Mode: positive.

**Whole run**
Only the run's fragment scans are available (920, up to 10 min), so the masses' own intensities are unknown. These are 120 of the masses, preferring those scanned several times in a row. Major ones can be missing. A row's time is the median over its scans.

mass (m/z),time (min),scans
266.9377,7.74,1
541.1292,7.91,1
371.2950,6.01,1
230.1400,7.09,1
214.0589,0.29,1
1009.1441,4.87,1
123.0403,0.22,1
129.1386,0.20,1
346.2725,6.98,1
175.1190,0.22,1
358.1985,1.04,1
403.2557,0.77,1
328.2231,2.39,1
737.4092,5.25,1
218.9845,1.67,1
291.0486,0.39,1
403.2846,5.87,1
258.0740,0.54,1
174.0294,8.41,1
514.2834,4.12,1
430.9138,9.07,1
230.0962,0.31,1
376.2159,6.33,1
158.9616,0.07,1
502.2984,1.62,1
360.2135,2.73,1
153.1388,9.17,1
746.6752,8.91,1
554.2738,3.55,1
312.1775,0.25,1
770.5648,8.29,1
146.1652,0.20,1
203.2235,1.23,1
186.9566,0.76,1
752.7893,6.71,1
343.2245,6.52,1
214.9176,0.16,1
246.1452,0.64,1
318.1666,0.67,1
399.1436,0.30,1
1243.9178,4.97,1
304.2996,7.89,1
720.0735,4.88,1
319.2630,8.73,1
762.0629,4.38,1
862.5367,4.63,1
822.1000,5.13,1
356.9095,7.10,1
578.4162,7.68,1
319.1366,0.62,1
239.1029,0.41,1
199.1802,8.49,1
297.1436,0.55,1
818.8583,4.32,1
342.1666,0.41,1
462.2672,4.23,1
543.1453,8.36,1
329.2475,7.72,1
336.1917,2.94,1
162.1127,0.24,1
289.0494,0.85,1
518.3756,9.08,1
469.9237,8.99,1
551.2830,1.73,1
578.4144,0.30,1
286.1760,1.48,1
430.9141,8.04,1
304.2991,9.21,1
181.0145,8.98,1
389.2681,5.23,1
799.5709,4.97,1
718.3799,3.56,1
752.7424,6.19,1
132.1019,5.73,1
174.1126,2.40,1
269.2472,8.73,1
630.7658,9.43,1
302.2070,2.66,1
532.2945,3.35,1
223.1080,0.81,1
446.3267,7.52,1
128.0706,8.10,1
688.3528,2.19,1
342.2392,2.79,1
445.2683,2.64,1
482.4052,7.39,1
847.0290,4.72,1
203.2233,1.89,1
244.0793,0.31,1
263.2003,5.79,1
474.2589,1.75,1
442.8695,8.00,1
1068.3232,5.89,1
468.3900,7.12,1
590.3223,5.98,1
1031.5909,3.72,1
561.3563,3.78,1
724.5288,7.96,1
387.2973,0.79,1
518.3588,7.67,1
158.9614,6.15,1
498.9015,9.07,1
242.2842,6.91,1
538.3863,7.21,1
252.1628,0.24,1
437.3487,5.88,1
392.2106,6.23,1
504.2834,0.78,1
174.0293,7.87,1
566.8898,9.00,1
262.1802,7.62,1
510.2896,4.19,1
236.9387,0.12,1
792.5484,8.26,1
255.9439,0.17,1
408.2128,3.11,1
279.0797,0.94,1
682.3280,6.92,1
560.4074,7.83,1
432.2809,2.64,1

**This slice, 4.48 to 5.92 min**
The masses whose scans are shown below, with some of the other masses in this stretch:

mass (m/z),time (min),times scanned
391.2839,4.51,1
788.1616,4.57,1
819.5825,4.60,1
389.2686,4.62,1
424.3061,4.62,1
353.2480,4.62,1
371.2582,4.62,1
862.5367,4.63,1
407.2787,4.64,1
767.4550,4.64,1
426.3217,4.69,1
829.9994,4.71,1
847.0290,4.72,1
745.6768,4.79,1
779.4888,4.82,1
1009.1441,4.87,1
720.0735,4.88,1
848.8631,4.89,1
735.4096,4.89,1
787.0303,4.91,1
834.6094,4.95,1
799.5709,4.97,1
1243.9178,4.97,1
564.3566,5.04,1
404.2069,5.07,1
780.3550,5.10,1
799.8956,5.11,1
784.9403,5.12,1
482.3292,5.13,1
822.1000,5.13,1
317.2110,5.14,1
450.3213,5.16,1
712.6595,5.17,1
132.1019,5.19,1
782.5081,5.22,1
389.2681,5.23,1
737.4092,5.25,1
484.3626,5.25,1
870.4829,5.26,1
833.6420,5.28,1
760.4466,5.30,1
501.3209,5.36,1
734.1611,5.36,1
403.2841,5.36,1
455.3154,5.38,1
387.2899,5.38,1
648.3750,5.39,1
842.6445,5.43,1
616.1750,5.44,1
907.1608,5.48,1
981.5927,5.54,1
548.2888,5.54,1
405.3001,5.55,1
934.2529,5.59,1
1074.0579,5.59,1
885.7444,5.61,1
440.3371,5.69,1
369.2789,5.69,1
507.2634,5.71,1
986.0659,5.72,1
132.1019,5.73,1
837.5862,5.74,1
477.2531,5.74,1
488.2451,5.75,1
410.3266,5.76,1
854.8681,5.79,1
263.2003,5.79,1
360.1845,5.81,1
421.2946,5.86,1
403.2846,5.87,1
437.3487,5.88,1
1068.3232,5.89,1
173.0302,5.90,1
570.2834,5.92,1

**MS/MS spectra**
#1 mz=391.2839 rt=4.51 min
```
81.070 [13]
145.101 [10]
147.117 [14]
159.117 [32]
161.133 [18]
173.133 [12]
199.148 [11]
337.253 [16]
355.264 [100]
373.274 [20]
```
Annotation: C24H39O4+; most likely C24H38O4 as [M+H]+. No structure assigned. Class: Steroids and steroid derivatives.
Assigned peaks: 81.070: C6H9+ | 145.101: C11H13+ | 147.117: C11H15+ | 159.117: C12H15+ | 161.133: C12H17+ | 173.133: C13H17+ | 199.148: C15H19+ | 337.253: C24H33O+ (3 H2O lost) | 355.264: C24H35O2+ (2 H2O lost) | 373.274: C24H37O3+ (H2O lost)
Ranked candidates for C24H38O4 [M+H]+: 3beta,6beta-Dihydroxychol-4-en-24-oic Acid, CC(CCC(=O)O)C1CCC2C3CC(O)C4=CC(O)CCC4(C)C3CCC12C (0.06) | 3beta,7beta-Dihydroxychol-5-en-24-oic Acid, CC(CCC(=O)O)C1CCC2C3C(O)C=C4CC(O)CCC4(C)C3CCC12C (0.06) | not listed (0.88)

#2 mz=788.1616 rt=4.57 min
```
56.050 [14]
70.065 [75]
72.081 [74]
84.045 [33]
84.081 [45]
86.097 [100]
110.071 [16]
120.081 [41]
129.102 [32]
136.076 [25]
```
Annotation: Fragments with one fitting formula: 136.076 C8H10NO+, 129.102 C6H13N2O+, 120.081 C8H10N+, 110.071 C5H8N3+, 86.097 C5H12N+, 84.081 C5H10N+, 84.045 C4H6NO+, 72.081 C4H10N+, 70.065 C4H8N+, 56.050 C3H6N+. Possible markers: 136.076 (tyrosine immonium), 120.081 (phenylalanine immonium), 110.071 (histidine immonium). No confident formula. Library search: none.

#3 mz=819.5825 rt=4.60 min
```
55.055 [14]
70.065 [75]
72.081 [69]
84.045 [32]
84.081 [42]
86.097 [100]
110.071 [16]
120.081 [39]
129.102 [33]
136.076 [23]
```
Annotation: Fragments with one fitting formula: 136.076 C8H10NO+, 129.102 C6H13N2O+, 120.081 C8H10N+, 110.071 C5H8N3+, 86.097 C5H12N+, 84.081 C5H10N+, 84.045 C4H6NO+, 72.081 C4H10N+, 70.065 C4H8N+, 55.055 C4H7+. Possible markers: 136.076 (tyrosine immonium), 120.081 (phenylalanine immonium), 110.071 (histidine immonium). No confident formula. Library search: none.

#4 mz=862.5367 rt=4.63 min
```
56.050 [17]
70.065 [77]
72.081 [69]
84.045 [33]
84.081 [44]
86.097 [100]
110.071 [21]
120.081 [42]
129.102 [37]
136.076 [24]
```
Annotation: Fragments with one fitting formula: 136.076 C8H10NO+, 129.102 C6H13N2O+, 120.081 C8H10N+, 110.071 C5H8N3+, 86.097 C5H12N+, 84.081 C5H10N+, 84.045 C4H6NO+, 72.081 C4H10N+, 70.065 C4H8N+, 56.050 C3H6N+. Possible markers: 136.076 (tyrosine immonium), 120.081 (phenylalanine immonium), 110.071 (histidine immonium). No confident formula. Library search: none.

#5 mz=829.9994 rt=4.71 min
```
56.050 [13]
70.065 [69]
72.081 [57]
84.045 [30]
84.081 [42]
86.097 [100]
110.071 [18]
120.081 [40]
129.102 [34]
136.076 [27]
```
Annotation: Fragments with one fitting formula: 136.076 C8H10NO+, 129.102 C6H13N2O+, 120.081 C8H10N+, 110.071 C5H8N3+, 86.097 C5H12N+, 84.081 C5H10N+, 84.045 C4H6NO+, 72.081 C4H10N+, 70.065 C4H8N+, 56.050 C3H6N+. Possible markers: 136.076 (tyrosine immonium), 120.081 (phenylalanine immonium), 110.071 (histidine immonium). No confident formula. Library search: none.

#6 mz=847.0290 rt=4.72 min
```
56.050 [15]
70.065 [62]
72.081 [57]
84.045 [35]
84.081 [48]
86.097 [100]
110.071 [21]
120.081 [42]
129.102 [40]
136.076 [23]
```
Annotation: Fragments with one fitting formula: 136.076 C8H10NO+, 129.102 C6H13N2O+, 120.081 C8H10N+, 110.071 C5H8N3+, 86.097 C5H12N+, 84.081 C5H10N+, 84.045 C4H6NO+, 72.081 C4H10N+, 70.065 C4H8N+, 56.050 C3H6N+. Possible markers: 136.076 (tyrosine immonium), 120.081 (phenylalanine immonium), 110.071 (histidine immonium). No confident formula. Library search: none.

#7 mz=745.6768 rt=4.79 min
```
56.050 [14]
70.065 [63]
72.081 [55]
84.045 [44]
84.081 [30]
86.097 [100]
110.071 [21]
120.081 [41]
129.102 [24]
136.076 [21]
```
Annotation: Fragments with one fitting formula: 136.076 C8H10NO+, 129.102 C6H13N2O+, 120.081 C8H10N+, 110.071 C5H8N3+, 86.097 C5H12N+, 84.081 C5H10N+, 84.045 C4H6NO+, 72.081 C4H10N+, 70.065 C4H8N+, 56.050 C3H6N+. Possible markers: 136.076 (tyrosine immonium), 120.081 (phenylalanine immonium), 110.071 (histidine immonium). Tentative formulas, best first: C42H89N4O6+ 0.15. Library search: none.

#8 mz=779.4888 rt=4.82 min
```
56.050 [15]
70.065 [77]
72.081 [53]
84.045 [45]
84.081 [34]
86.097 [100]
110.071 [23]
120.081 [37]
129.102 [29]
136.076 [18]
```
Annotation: Fragments with one fitting formula: 136.076 C8H10NO+, 129.102 C6H13N2O+, 120.081 C8H10N+, 110.071 C5H8N3+, 86.097 C5H12N+, 84.081 C5H10N+, 84.045 C4H6NO+, 72.081 C4H10N+, 70.065 C4H8N+, 56.050 C3H6N+. Possible markers: 136.076 (tyrosine immonium), 120.081 (phenylalanine immonium), 110.071 (histidine immonium). No confident formula. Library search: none.

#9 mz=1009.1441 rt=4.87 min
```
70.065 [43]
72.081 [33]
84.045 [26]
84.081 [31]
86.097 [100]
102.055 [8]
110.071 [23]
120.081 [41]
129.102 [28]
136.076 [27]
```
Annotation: Fragments with one fitting formula: 136.076 C8H10NO+, 129.102 C6H13N2O+, 120.081 C8H10N+, 110.071 C5H8N3+, 102.055 C4H8NO2+, 86.097 C5H12N+, 84.081 C5H10N+, 84.045 C4H6NO+, 72.081 C4H10N+, 70.065 C4H8N+. Possible markers: 136.076 (tyrosine immonium), 120.081 (phenylalanine immonium), 110.071 (histidine immonium). No confident formula. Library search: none.

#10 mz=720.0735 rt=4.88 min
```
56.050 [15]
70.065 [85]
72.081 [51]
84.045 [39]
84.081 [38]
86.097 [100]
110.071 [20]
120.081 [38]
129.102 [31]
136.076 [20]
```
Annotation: Fragments with one fitting formula: 136.076 C8H10NO+, 129.102 C6H13N2O+, 120.081 C8H10N+, 110.071 C5H8N3+, 86.097 C5H12N+, 84.081 C5H10N+, 84.045 C4H6NO+, 72.081 C4H10N+, 70.065 C4H8N+, 56.050 C3H6N+. Possible markers: 136.076 (tyrosine immonium), 120.081 (phenylalanine immonium), 110.071 (histidine immonium). No confident formula. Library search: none.

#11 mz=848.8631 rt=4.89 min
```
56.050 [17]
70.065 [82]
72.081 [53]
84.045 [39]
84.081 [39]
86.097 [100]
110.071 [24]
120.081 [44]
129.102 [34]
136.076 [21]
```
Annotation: Fragments with one fitting formula: 136.076 C8H10NO+, 129.102 C6H13N2O+, 120.081 C8H10N+, 110.071 C5H8N3+, 86.097 C5H12N+, 84.081 C5H10N+, 84.045 C4H6NO+, 72.081 C4H10N+, 70.065 C4H8N+, 56.050 C3H6N+. Possible markers: 136.076 (tyrosine immonium), 120.081 (phenylalanine immonium), 110.071 (histidine immonium). No confident formula. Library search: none.

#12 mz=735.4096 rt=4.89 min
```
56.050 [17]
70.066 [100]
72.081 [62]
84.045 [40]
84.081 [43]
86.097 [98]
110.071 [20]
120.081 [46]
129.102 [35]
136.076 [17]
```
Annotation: Fragments with one fitting formula: 136.076 C8H10NO+, 129.102 C6H13N2O+, 120.081 C8H10N+, 110.071 C5H8N3+, 86.097 C5H12N+, 84.081 C5H10N+, 84.045 C4H6NO+, 72.081 C4H10N+, 70.066 C4H8N+, 56.050 C3H6N+. Possible markers: 136.076 (tyrosine immonium), 120.081 (phenylalanine immonium), 110.071 (histidine immonium). No confident formula. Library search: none.

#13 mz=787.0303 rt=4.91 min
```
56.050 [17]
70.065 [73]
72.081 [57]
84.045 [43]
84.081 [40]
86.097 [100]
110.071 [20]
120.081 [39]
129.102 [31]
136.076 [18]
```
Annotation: Fragments with one fitting formula: 136.076 C8H10NO+, 129.102 C6H13N2O+, 120.081 C8H10N+, 110.071 C5H8N3+, 86.097 C5H12N+, 84.081 C5H10N+, 84.045 C4H6NO+, 72.081 C4H10N+, 70.065 C4H8N+, 56.050 C3H6N+. Possible markers: 136.076 (tyrosine immonium), 120.081 (phenylalanine immonium), 110.071 (histidine immonium). No confident formula. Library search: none.

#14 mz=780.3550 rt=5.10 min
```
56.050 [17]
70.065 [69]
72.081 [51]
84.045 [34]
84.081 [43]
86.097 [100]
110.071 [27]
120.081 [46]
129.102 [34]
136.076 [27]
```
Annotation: Fragments with one fitting formula: 136.076 C8H10NO+, 129.102 C6H13N2O+, 120.081 C8H10N+, 110.071 C5H8N3+, 86.097 C5H12N+, 84.081 C5H10N+, 84.045 C4H6NO+, 72.081 C4H10N+, 70.065 C4H8N+, 56.050 C3H6N+. Possible markers: 136.076 (tyrosine immonium), 120.081 (phenylalanine immonium), 110.071 (histidine immonium). No confident formula. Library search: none.

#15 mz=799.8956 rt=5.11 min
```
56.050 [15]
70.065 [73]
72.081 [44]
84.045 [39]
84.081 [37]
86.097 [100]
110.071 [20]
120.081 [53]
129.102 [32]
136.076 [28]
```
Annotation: Fragments with one fitting formula: 136.076 C8H10NO+, 129.102 C6H13N2O+, 120.081 C8H10N+, 110.071 C5H8N3+, 86.097 C5H12N+, 84.081 C5H10N+, 84.045 C4H6NO+, 72.081 C4H10N+, 70.065 C4H8N+, 56.050 C3H6N+. Possible markers: 136.076 (tyrosine immonium), 120.081 (phenylalanine immonium), 110.071 (histidine immonium). No confident formula. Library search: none.

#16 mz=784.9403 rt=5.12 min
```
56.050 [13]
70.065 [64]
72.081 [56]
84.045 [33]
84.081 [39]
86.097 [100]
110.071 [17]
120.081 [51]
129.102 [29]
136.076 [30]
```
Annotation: Fragments with one fitting formula: 136.076 C8H10NO+, 129.102 C6H13N2O+, 120.081 C8H10N+, 110.071 C5H8N3+, 86.097 C5H12N+, 84.081 C5H10N+, 84.045 C4H6NO+, 72.081 C4H10N+, 70.065 C4H8N+, 56.050 C3H6N+. Possible markers: 136.076 (tyrosine immonium), 120.081 (phenylalanine immonium), 110.071 (histidine immonium). No confident formula. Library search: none.

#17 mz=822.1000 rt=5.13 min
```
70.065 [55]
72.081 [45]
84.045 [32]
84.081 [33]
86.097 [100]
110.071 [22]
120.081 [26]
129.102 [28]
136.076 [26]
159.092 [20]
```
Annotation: Fragments with one fitting formula: 159.092 C10H11N2+, 136.076 C8H10NO+, 129.102 C6H13N2O+, 120.081 C8H10N+, 110.071 C5H8N3+, 86.097 C5H12N+, 84.081 C5H10N+, 84.045 C4H6NO+, 72.081 C4H10N+, 70.065 C4H8N+. Possible markers: 159.092 (tryptophan immonium), 136.076 (tyrosine immonium), 120.081 (phenylalanine immonium). No confident formula. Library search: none.

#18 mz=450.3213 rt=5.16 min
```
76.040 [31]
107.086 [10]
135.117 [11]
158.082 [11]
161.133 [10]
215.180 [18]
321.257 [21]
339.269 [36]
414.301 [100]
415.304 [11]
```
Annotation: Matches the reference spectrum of Glycoursodeoxycholic acid. Formula C26H43NO5, ion [M+H]+, structure CC(CCC(=O)NCC(=O)O)C1CCC2C3C(O)CC4CC(O)CCC4(C)C3CCC12C. Ambiguous: glycodeoxycholic acid (CC(CCC(=O)NCC(=O)O)C1CCC2C3CCC4CC(O)CCC4(C)C3CC(O)C12C) fits too.
Assigned peaks: 76.040: C2H6NO2+ | 107.086: C8H11+ | 135.117: C10H15+ | 158.082: C7H12NO3+ | 161.133: C12H17+ | 215.180: C16H23+ | 321.257: C24H33+ | 339.269: C24H35O+ | 414.301: C26H40NO3+ (2 H2O lost)

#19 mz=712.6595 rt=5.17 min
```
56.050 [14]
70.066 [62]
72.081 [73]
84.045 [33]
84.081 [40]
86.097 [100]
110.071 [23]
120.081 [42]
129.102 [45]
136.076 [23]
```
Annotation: Fragments with one fitting formula: 136.076 C8H10NO+, 120.081 C8H10N+, 110.071 C5H8N3+, 86.097 C5H12N+, 84.081 C5H10N+, 84.045 C4H6NO+, 72.081 C4H10N+, 70.066 C4H8N+, 56.050 C3H6N+. Possible markers: 136.076 (tyrosine immonium), 120.081 (phenylalanine immonium), 110.071 (histidine immonium). Tentative formulas, best first: C42H86N3O5+ 0.10. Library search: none.

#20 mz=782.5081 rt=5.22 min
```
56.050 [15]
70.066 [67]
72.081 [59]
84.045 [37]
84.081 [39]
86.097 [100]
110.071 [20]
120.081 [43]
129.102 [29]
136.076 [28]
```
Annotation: Fragments with one fitting formula: 136.076 C8H10NO+, 129.102 C6H13N2O+, 120.081 C8H10N+, 110.071 C5H8N3+, 86.097 C5H12N+, 84.081 C5H10N+, 84.045 C4H6NO+, 72.081 C4H10N+, 70.066 C4H8N+, 56.050 C3H6N+. Possible markers: 136.076 (tyrosine immonium), 120.081 (phenylalanine immonium), 110.071 (histidine immonium). No confident formula. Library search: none.

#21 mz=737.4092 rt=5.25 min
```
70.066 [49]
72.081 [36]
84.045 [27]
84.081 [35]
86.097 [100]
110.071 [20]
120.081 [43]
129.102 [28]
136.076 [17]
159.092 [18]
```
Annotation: Fragments with one fitting formula: 159.092 C10H11N2+, 136.076 C8H10NO+, 129.102 C6H13N2O+, 120.081 C8H10N+, 110.071 C5H8N3+, 86.097 C5H12N+, 84.081 C5H10N+, 84.045 C4H6NO+, 72.081 C4H10N+, 70.066 C4H8N+. Possible markers: 159.092 (tryptophan immonium), 136.076 (tyrosine immonium), 120.081 (phenylalanine immonium). No confident formula. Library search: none.

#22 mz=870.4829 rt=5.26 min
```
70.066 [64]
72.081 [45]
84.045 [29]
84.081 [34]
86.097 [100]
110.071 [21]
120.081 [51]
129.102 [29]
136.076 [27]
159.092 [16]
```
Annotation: Fragments with one fitting formula: 159.092 C10H11N2+, 136.076 C8H10NO+, 129.102 C6H13N2O+, 120.081 C8H10N+, 110.071 C5H8N3+, 86.097 C5H12N+, 84.081 C5H10N+, 84.045 C4H6NO+, 72.081 C4H10N+, 70.066 C4H8N+. Possible markers: 159.092 (tryptophan immonium), 136.076 (tyrosine immonium), 120.081 (phenylalanine immonium). No confident formula. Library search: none.

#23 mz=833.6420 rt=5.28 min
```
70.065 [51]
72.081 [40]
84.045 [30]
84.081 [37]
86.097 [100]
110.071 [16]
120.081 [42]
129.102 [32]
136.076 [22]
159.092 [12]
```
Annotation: Fragments with one fitting formula: 159.092 C10H11N2+, 136.076 C8H10NO+, 129.102 C6H13N2O+, 120.081 C8H10N+, 110.071 C5H8N3+, 86.097 C5H12N+, 84.081 C5H10N+, 84.045 C4H6NO+, 72.081 C4H10N+, 70.065 C4H8N+. Possible markers: 136.076 (tyrosine immonium), 120.081 (phenylalanine immonium), 110.071 (histidine immonium). No confident formula. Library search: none.

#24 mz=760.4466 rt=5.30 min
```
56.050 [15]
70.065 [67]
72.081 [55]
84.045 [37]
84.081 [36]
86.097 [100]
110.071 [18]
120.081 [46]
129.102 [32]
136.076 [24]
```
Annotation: Fragments with one fitting formula: 136.076 C8H10NO+, 129.102 C6H13N2O+, 120.081 C8H10N+, 110.071 C5H8N3+, 86.097 C5H12N+, 84.081 C5H10N+, 84.045 C4H6NO+, 72.081 C4H10N+, 70.065 C4H8N+, 56.050 C3H6N+. Possible markers: 136.076 (tyrosine immonium), 120.081 (phenylalanine immonium), 110.071 (histidine immonium). No confident formula. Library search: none.

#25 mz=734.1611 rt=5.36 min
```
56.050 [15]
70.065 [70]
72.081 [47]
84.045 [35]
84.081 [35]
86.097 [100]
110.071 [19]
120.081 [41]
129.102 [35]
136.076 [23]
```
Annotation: Fragments with one fitting formula: 129.102 C6H13N2O+, 120.081 C8H10N+, 110.071 C5H8N3+, 86.097 C5H12N+, 84.081 C5H10N+, 84.045 C4H6NO+, 72.081 C4H10N+, 70.065 C4H8N+, 56.050 C3H6N+. Possible markers: 120.081 (phenylalanine immonium), 110.071 (histidine immonium), 86.097 (leucine or isoleucine immonium). No confident formula. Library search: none.

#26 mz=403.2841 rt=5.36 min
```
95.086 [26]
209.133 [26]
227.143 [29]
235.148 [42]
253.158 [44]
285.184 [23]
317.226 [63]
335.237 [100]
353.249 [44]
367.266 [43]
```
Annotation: Ion formula C25H39O4+; adduct and structure open. Class: Steroids and steroid derivatives.
Assigned peaks: 95.086: C7H11+ | 209.133: C16H17+ | 227.143: C16H19O+ | 285.184: C19H25O2+ | 317.226: C24H29+ | 335.237: C24H31O+ | 353.249: C24H33O2+

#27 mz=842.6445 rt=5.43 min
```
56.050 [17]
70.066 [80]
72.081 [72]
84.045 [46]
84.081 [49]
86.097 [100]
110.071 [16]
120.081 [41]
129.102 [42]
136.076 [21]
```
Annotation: Fragments with one fitting formula: 136.076 C8H10NO+, 129.102 C6H13N2O+, 120.081 C8H10N+, 110.071 C5H8N3+, 86.097 C5H12N+, 84.081 C5H10N+, 84.045 C4H6NO+, 72.081 C4H10N+, 70.066 C4H8N+, 56.050 C3H6N+. Possible markers: 136.076 (tyrosine immonium), 120.081 (phenylalanine immonium), 110.071 (histidine immonium). No confident formula. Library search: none.

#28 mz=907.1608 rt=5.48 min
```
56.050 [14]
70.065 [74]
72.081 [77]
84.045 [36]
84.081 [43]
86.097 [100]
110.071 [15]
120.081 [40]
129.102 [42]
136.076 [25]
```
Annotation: Fragments with one fitting formula: 136.076 C8H10NO+, 129.102 C6H13N2O+, 120.081 C8H10N+, 110.071 C5H8N3+, 86.097 C5H12N+, 84.081 C5H10N+, 84.045 C4H6NO+, 72.081 C4H10N+, 70.065 C4H8N+, 56.050 C3H6N+. Possible markers: 136.076 (tyrosine immonium), 120.081 (phenylalanine immonium), 110.071 (histidine immonium). No confident formula. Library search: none.

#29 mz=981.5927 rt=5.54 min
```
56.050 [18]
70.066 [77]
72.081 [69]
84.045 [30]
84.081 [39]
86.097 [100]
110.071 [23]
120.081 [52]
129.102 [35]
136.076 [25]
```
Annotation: Tentatively the lipid LPC 15:1 (C23H46NO7P, [2M+Na]+). Another ion of the same compound would help confirm this.
Assigned peaks: 56.050: C3H6N+ | 70.066: C4H8N+ | 72.081: C4H10N+ | 84.045: C4H6NO+ | 84.081: C5H10N+ | 86.097: C5H12N+ | 120.081: C8H10N+ | 129.102: C6H13N2O+ | 136.076: C8H10NO+

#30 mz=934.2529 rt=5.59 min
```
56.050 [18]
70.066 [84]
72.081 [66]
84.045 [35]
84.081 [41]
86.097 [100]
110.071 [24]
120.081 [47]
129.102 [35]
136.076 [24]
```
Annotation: Fragments with one fitting formula: 136.076 C8H10NO+, 129.102 C6H13N2O+, 120.081 C8H10N+, 110.071 C5H8N3+, 86.097 C5H12N+, 84.081 C5H10N+, 84.045 C4H6NO+, 72.081 C4H10N+, 70.066 C4H8N+, 56.050 C3H6N+. Possible markers: 136.076 (tyrosine immonium), 120.081 (phenylalanine immonium), 110.071 (histidine immonium). No confident formula. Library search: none.

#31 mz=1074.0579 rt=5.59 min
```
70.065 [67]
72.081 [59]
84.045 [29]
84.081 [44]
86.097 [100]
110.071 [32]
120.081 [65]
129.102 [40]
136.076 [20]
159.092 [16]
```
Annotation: Fragments with one fitting formula: 159.092 C10H11N2+, 136.076 C8H10NO+, 129.102 C6H13N2O+, 120.081 C8H10N+, 110.071 C5H8N3+, 86.097 C5H12N+, 84.081 C5H10N+, 84.045 C4H6NO+, 72.081 C4H10N+, 70.065 C4H8N+. Possible markers: 159.092 (tryptophan immonium), 136.076 (tyrosine immonium), 120.081 (phenylalanine immonium). No confident formula. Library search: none.

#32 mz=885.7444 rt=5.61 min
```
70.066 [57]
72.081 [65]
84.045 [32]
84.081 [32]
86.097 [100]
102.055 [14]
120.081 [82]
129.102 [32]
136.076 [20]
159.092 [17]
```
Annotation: Fragments with one fitting formula: 159.092 C10H11N2+, 136.076 C8H10NO+, 129.102 C6H13N2O+, 120.081 C8H10N+, 102.055 C4H8NO2+, 86.097 C5H12N+, 84.081 C5H10N+, 84.045 C4H6NO+, 72.081 C4H10N+, 70.066 C4H8N+. Possible markers: 159.092 (tryptophan immonium), 136.076 (tyrosine immonium), 120.081 (phenylalanine immonium). No confident formula. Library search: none.

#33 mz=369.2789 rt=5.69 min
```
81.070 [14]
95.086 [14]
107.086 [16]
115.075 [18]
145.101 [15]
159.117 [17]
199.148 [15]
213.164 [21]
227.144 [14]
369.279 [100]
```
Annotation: Ion formula C25H37O2+; adduct and structure open. Class: Steroids and steroid derivatives.
Assigned peaks: 81.070: C6H9+ | 95.086: C7H11+ | 107.086: C8H11+ | 115.075: C6H11O2+ | 145.101: C11H13+ | 159.117: C12H15+ | 199.148: C15H19+ | 213.164: C16H21+ | 227.144: C16H19O+ | 369.279: C25H37O2+ precursor

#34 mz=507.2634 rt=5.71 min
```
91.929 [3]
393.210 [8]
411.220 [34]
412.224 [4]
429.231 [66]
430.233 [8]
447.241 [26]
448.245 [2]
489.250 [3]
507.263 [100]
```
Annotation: Mass differences fit C2H4O2 to 447.241. Tentative formulas, best first: C25H39N4O5S+ 0.21. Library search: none.

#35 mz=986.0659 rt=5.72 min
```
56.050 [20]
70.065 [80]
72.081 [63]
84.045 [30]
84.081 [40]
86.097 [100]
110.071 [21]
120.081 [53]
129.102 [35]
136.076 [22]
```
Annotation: Fragments with one fitting formula: 136.076 C8H10NO+, 129.102 C6H13N2O+, 120.081 C8H10N+, 110.071 C5H8N3+, 86.097 C5H12N+, 84.081 C5H10N+, 84.045 C4H6NO+, 72.081 C4H10N+, 70.065 C4H8N+, 56.050 C3H6N+. Possible markers: 136.076 (tyrosine immonium), 120.081 (phenylalanine immonium), 110.071 (histidine immonium). No confident formula. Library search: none.

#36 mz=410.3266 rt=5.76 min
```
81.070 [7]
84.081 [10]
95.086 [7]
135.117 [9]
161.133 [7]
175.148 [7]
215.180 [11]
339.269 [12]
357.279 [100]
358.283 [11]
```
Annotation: Ion formula C24H44NO4+; adduct and structure open. Class: Steroids and steroid derivatives.
Assigned peaks: 81.070: C6H9+ | 95.086: C7H11+ | 135.117: C10H15+ | 161.133: C12H17+ | 175.148: C13H19+ | 215.180: C16H23+ | 339.269: C24H35O+ | 357.279: C24H37O2+ (2 H2O + NH3 lost)

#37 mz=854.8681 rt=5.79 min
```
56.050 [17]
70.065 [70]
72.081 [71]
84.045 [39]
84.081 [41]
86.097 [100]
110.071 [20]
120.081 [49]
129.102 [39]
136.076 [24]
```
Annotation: Fragments with one fitting formula: 136.076 C8H10NO+, 129.102 C6H13N2O+, 120.081 C8H10N+, 110.071 C5H8N3+, 86.097 C5H12N+, 84.081 C5H10N+, 84.045 C4H6NO+, 72.081 C4H10N+, 70.065 C4H8N+, 56.050 C3H6N+. Possible markers: 136.076 (tyrosine immonium), 120.081 (phenylalanine immonium), 110.071 (histidine immonium). No confident formula. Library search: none.

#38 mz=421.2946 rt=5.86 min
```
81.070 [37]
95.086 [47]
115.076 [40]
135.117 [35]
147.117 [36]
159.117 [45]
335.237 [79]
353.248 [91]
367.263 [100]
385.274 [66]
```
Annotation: C25H41O5+; most likely C25H40O5 as [M+H]+. No structure assigned. Class: Steroids and steroid derivatives.
Assigned peaks: 81.070: C6H9+ | 95.086: C7H11+ | 115.076: C6H11O2+ | 135.117: C10H15+ | 147.117: C11H15+ | 159.117: C12H15+ | 335.237: C24H31O+ | 353.248: C24H33O2+ | 367.263: C25H35O2+ (3 H2O lost) | 385.274: C25H37O3+ (2 H2O lost)
Ranked candidates for C25H40O5 [M+H]+: COC(=O)CCC(C)C1CCC2C3C(=O)C(O)C4CC(O)CCC4(C)C3CCC12C (in silico) (0.09) | COC(=O)CCC(C)C1CCC2C3OC(=O)CC4CC(O)CCC4(C)C3CCC12C (0.08) | COC(=O)CCC(C)C1CCC2C3C(CCC12C)C1(C)CCC(O)CC1(O)C3C=O (0.05) | COC(=O)CCC(C)C1CCC2C3CCC4CC(O)CCC4(C)C3C(O)C(=O)C12C (0.03) | COC(=O)CCC(C)C1CCC2C3CC(=O)OC4CC(O)CCC4(C)C3CCC12C (0.03) | not listed (0.72)

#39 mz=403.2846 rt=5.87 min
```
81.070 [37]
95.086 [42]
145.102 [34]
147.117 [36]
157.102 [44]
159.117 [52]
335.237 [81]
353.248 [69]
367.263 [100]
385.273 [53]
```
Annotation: Elutes with scan 38, and together they fit one molecule, C25H40O5, as [M+H]+ there and [M+H-H2O]+ here. Going by this scan only: [M+H]+ of C25H38O4; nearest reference COC(=O)CCC(C)C1CCC2C3CC(=O)C4CC(=O)CCC4(C)C3CCC12C, or a close isomer.
Assigned peaks: 95.086: C7H11+ | 145.102: C11H13+ | 147.117: C11H15+ | 157.102: C12H13+ | 159.117: C12H15+ | 335.237: C24H31O+ | 353.248: C24H33O2+ | 367.263: C25H35O2+ (2 H2O lost) | 385.273: C25H37O3+ (H2O lost)

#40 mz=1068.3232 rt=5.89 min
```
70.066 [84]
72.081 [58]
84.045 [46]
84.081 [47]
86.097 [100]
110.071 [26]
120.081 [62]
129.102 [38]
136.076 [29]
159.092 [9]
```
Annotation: Fragments with one fitting formula: 159.092 C10H11N2+, 136.076 C8H10NO+, 129.102 C6H13N2O+, 120.081 C8H10N+, 110.071 C5H8N3+, 86.097 C5H12N+, 84.081 C5H10N+, 84.045 C4H6NO+, 72.081 C4H10N+, 70.066 C4H8N+. Possible markers: 136.076 (tyrosine immonium), 120.081 (phenylalanine immonium), 110.071 (histidine immonium). No confident formula. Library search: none.

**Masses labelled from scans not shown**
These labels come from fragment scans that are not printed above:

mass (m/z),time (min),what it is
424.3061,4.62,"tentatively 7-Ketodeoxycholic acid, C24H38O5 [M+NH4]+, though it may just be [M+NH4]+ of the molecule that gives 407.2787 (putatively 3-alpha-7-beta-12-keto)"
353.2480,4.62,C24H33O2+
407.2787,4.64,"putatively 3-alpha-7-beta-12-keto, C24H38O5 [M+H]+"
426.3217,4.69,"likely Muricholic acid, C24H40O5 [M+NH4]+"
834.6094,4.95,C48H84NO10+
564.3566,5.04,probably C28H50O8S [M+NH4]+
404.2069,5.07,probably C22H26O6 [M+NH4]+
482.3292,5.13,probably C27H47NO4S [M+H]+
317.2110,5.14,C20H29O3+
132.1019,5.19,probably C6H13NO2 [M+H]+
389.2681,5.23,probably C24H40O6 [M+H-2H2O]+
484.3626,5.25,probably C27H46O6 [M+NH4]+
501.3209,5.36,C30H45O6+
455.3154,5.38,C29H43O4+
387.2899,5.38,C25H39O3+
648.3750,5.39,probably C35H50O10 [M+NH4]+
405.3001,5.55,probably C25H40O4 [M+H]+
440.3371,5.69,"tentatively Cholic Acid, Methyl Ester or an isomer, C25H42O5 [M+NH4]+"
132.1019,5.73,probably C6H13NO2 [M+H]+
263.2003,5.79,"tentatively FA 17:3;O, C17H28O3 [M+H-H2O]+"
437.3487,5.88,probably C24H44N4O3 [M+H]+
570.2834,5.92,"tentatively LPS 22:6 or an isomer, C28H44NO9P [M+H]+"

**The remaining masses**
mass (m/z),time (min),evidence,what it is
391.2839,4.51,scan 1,probably C24H38O4 [M+H]+
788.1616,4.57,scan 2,no label
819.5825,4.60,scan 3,no label
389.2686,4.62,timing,probably [M+H-H2O]+ of the molecule that gives 407.2787 (putatively 3-alpha-7-beta-12-keto)
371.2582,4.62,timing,probably [M+H-2H2O]+ of the molecule that gives 407.2787 (putatively 3-alpha-7-beta-12-keto)
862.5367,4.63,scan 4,no label
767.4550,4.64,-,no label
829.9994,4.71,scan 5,no label
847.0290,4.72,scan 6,no label
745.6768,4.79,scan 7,no label
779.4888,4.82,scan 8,no label
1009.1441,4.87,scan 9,no label
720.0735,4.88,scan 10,no label
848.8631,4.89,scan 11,no label
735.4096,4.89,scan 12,no label
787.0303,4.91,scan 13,no label
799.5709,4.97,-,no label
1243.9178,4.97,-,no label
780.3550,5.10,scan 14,no label
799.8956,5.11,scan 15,no label
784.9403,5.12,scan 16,no label
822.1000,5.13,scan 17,no label
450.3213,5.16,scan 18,"putatively Glycoursodeoxycholic acid or an isomer, C26H43NO5 [M+H]+"
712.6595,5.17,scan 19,no label
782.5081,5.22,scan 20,no label
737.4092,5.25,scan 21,no label
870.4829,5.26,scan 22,no label
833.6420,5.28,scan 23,no label
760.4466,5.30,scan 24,no label
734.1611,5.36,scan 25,no label
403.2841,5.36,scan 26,C25H39O4+
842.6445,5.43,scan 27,no label
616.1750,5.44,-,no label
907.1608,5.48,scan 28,no label
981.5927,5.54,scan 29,"tentatively LPC 15:1, C23H46NO7P [2M+Na]+"
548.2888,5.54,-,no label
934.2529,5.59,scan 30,no label
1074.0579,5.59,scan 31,no label
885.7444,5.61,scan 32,no label
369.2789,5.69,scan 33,C25H37O2+
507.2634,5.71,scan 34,no label
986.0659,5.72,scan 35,no label
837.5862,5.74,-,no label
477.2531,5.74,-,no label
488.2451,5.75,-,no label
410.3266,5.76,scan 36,C24H44NO4+
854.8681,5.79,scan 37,no label
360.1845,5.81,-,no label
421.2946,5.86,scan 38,probably C25H40O5 [M+H]+
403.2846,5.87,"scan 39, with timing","tentatively COC(=O)CCC(C)C1CCC2C3CC(=O)C4CC(=O)CCC4(C)C3CCC12C or an isomer, C25H38O4 [M+H]+, though it may just be [M+H-H2O]+ of the molecule that gives 421.2946 (C25H40O5)"
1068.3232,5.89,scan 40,no label
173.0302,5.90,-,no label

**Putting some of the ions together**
- At 4.64 min, 3 masses probably come from one molecule, putatively 3-alpha-7-beta-12-keto (C24H38O5): 407.2787 [M+H]+, 389.2686 [M+H-H2O]+ and 371.2582 [M+H-2H2O]+.